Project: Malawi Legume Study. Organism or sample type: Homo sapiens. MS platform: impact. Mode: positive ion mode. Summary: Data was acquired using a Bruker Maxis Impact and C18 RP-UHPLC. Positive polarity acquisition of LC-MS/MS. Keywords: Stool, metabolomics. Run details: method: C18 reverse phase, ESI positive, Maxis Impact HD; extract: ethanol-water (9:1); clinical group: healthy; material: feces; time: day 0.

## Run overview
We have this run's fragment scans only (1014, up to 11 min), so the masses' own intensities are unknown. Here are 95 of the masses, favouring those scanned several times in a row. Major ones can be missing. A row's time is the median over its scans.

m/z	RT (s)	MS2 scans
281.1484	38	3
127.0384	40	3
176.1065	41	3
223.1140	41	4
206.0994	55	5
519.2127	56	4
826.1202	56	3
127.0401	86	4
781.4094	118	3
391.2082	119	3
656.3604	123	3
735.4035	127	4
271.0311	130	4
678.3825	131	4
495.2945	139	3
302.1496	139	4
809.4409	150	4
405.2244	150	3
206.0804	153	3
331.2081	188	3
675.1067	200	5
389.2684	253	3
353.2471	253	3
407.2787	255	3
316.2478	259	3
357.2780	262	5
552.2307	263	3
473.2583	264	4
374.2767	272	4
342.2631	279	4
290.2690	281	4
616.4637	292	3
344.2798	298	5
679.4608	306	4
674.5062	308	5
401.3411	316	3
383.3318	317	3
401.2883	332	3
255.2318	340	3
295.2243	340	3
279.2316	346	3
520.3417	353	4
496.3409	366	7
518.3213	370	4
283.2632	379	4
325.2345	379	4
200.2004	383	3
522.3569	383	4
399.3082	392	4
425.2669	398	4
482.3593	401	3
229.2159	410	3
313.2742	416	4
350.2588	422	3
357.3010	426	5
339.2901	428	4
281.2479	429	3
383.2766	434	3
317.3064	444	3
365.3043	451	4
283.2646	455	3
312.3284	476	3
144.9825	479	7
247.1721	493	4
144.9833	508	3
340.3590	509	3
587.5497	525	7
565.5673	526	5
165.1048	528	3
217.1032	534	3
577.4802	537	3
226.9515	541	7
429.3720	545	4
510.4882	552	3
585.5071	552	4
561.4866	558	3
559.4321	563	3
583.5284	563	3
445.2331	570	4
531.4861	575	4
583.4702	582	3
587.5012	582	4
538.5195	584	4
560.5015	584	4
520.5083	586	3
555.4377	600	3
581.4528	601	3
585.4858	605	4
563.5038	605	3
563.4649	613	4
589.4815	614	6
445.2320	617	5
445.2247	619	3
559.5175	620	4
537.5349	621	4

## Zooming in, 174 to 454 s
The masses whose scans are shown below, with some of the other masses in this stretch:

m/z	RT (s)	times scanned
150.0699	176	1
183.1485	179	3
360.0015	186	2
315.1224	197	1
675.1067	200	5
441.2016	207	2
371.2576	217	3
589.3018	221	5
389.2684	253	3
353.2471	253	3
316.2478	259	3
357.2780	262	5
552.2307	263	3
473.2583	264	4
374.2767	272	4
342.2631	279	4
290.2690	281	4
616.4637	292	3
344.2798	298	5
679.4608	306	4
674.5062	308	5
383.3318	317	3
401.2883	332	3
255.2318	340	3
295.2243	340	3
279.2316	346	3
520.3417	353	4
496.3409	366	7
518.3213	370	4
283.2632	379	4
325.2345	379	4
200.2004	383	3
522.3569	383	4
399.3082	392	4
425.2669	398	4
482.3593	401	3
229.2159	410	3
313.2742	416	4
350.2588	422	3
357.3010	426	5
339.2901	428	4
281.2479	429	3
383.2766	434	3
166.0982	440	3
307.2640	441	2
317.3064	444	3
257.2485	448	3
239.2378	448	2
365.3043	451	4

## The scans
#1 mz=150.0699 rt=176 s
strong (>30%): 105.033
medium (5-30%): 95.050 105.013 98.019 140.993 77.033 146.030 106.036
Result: Mass differences fit C2H7N to 105.013. By mass alone: 95.050 C6H7O+. Formula: undetermined. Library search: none.

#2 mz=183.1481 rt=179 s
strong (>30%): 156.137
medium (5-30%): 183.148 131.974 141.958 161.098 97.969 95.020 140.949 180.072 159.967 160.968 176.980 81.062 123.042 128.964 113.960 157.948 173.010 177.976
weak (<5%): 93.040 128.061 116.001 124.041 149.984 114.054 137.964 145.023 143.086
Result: Ion formula C10H19N2O+; adduct and structure open. This scan alone may not settle the call. Much of the strong signal is not assigned to this ion.

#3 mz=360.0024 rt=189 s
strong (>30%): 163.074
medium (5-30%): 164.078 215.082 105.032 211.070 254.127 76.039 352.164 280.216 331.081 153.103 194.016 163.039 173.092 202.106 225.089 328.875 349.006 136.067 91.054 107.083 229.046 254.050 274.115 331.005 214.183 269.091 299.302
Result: By mass alone: 153.103 C8H13N2O+, 91.054 C7H7+, 76.039 C2H6NO2+. Formula: undetermined. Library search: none.

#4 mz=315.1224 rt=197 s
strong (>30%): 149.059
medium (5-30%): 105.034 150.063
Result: Likely Diethylene glycol dibenzoate, O=C(OCCOCCOC(=O)c1ccccc1)c1ccccc1 (C18H18O5, [M+H]+).
Fragment ions: 105.034 = C7H5O+ benzoyl; 149.059 = C9H9O2+
Candidates for C18H18O5 [M+H]+, with the chance of each: Diethylene glycol dibenzoate, O=C(OCCOCCOC(=O)c1ccccc1)c1ccccc1 84%; something else 16%

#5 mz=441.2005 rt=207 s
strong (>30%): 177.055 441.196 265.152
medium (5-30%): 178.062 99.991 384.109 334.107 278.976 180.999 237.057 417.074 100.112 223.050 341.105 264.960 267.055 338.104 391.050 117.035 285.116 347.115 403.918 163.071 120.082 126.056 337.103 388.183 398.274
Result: [M+H]+ of C24H28N2O6; a weak lead is Diferuloyl putrescine, COc1cc(C=CC(=O)NCCCCNC(=O)C=Cc2ccc(O)c(OC)c2)ccc1O or something close to it.
Fragment ions: 100.112 = C6H14N+; 163.071 = C5H11N2O4+; 177.055 = C10H9O3+; 178.062 = C10H10O3+•; 223.050 = C13H7N2O2+
Candidates for C24H28N2O6 [M+H]+, with the chance of each: Diferuloyl putrescine, COc1cc(C=CC(=O)NCCCCNC(=O)C=Cc2ccc(O)c(OC)c2)ccc1O 47%; something else 53%

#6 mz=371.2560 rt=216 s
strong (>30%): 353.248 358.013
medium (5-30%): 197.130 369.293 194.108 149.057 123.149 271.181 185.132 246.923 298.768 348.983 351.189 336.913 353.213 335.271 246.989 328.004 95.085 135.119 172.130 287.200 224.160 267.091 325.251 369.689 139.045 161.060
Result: Mass differences fit CH2O2 to 325.251. By mass alone: 95.085 C7H11+. Formula: undetermined. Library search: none.

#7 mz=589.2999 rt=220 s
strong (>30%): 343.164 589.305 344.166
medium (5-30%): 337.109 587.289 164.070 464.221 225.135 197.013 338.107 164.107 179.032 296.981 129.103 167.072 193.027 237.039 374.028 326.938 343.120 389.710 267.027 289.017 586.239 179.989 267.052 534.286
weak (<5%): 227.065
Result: Tentative composition C33H41N4O6+.
Fragment ions: 129.103 = C6H13N2O+; 164.070 = C9H10NO2+; 164.107 = C10H14NO+; 225.135 = C10H17N4O2+; 227.065 = C9H11N2O5+; 237.039 = C11H9O6+; 267.052 = C13H7N4O3+; 343.164 = C19H23N2O4+; 464.221 = C31H30NO3+; 534.286 = C32H40NO6+ (loss of CHN3); 589.305 = precursor
Candidates for C33H40N4O6 [M+H]+, with the chance of each: C=CC1=C(C)C(CC2=NC(=Cc3[nH]c(CC4NC(=O)C(C)=C4CC)c(C)c3CCC(=O)O)C(CCC(=O)O)=C2C)NC1=O 40%; something else 60%

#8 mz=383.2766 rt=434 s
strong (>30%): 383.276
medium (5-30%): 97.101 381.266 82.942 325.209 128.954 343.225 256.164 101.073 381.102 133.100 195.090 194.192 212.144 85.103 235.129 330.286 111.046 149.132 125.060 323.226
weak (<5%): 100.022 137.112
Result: Tentative composition C22H39O5+. This scan alone may not settle the call.

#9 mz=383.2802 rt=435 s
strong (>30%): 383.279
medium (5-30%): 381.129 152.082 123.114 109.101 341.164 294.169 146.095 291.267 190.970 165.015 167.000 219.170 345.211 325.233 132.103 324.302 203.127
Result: Tentative composition C22H39O5+. This scan alone may not settle the call.

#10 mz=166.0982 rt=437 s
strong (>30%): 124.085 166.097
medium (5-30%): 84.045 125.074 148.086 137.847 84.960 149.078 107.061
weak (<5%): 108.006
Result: Tentative composition C8H12N3O+. This scan alone may not settle the call.

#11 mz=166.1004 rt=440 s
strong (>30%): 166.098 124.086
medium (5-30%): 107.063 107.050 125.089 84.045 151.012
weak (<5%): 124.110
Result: By mass alone: 107.050 C7H7O+. Formula: undetermined. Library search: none.

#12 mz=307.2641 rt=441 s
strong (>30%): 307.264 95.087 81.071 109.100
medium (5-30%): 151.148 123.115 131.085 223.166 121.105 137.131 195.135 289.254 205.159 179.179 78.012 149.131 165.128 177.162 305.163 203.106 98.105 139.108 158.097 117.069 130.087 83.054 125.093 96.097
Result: Ion formula C20H35O2+; adduct and structure open.

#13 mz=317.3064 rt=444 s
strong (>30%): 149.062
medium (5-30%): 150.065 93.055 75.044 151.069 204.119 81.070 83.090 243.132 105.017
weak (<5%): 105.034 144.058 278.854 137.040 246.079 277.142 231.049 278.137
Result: Ion formula C19H41O3+; adduct and structure open. This scan alone may not settle the call. Much of the strong signal is not assigned to this ion.

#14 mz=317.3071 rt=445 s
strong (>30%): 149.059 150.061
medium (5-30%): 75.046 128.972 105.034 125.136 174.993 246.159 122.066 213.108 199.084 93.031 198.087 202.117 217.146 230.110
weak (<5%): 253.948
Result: Ion formula C19H41O3+; adduct and structure open. This scan alone may not settle the call.

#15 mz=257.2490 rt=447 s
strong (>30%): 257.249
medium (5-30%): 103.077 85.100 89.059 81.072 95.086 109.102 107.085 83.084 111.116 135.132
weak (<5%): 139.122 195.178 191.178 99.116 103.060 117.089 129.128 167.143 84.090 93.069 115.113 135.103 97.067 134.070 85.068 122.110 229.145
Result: Ion formula C16H33O2+; adduct and structure open. This scan alone may not settle the call.

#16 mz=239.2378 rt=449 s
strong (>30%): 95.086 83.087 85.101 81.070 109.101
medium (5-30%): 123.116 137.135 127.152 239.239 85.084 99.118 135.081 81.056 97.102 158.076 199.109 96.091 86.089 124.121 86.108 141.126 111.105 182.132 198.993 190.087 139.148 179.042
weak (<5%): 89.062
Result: Likely formula C16H32O2 ([M+H-H2O]+, ion C16H31O+). This scan alone may not settle the call.
Fragment ions: 81.070 = C6H9+; 85.101 = C6H13+; 95.086 = C7H11+; 97.102 = C7H13+; 109.101 = C8H13+; 139.148 = C10H19+; 239.239 = precursor
Candidates for C16H32O2 [M+H-H2O]+, with the chance of each: Palmitic acid, CCCCCCCCCCCCCCCC(=O)O 42%; 2,3-dimethyltetradecanoic acid, CCCCCCCCCCCC(C)C(C)C(=O)O 3%; something else 55%

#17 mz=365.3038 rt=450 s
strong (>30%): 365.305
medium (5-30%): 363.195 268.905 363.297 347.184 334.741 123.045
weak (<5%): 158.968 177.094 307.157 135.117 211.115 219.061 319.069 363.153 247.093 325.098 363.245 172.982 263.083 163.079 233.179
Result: Tentative composition C23H41O3+. This scan alone may not settle the call.

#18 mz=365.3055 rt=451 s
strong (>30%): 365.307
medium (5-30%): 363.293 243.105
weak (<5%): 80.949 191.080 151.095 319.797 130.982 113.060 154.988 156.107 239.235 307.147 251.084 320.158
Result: Tentative composition C23H41O3+. This scan alone may not settle the call.

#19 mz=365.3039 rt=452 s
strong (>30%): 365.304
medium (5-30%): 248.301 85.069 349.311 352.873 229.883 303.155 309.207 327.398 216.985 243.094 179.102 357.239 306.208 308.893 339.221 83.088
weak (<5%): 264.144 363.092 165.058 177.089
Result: Tentative composition C23H41O3+. This scan alone may not settle the call.

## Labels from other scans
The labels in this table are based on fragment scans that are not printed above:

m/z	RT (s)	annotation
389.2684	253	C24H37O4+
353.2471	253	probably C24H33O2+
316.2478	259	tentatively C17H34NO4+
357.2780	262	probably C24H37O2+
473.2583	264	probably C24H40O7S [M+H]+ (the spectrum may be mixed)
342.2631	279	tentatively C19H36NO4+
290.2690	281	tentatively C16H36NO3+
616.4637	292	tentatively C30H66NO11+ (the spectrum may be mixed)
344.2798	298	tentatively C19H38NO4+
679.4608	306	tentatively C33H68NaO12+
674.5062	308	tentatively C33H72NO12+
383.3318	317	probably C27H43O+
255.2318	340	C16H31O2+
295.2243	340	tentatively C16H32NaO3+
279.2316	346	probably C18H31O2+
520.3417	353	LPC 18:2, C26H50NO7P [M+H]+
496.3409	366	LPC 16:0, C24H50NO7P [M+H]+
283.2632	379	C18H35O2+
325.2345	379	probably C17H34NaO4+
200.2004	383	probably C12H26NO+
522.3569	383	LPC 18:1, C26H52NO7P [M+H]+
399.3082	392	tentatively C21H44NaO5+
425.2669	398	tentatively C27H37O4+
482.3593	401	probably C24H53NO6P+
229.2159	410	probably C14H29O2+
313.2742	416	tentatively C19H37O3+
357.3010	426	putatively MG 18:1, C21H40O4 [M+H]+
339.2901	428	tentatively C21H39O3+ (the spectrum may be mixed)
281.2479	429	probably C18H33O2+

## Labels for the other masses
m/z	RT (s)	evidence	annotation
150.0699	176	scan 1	unknown
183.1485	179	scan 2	probably C10H19N2O+ (the spectrum may be mixed)
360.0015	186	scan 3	unknown
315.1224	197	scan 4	likely Diethylene glycol dibenzoate, C18H18O5 [M+H]+, usually a lab contaminant
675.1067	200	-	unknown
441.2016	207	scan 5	tentatively Diferuloyl putrescine or an isomer, C24H28N2O6 [M+H]+
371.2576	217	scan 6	unknown
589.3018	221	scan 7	tentatively C33H41N4O6+
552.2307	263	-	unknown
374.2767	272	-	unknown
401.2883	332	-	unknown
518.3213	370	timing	probably [M+Na]+ of the molecule that gives 496.3409 (LPC 16:0)
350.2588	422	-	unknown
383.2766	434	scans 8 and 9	tentatively C22H39O5+
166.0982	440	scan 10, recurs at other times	tentatively C8H12N3O+ (perhaps background, or a peak's tail)
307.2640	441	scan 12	probably C20H35O2+
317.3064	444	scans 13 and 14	probably C19H41O3+ (the spectrum may be mixed)
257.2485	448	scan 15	probably C16H33O2+
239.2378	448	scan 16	probably C16H32O2 [M+H-H2O]+
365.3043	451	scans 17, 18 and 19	tentatively C23H41O3+

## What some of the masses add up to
- At 366 s, 2 masses probably come from one molecule, LPC 16:0 (C24H50NO7P): 496.3409 [M+H]+ and 518.3213 [M+Na]+.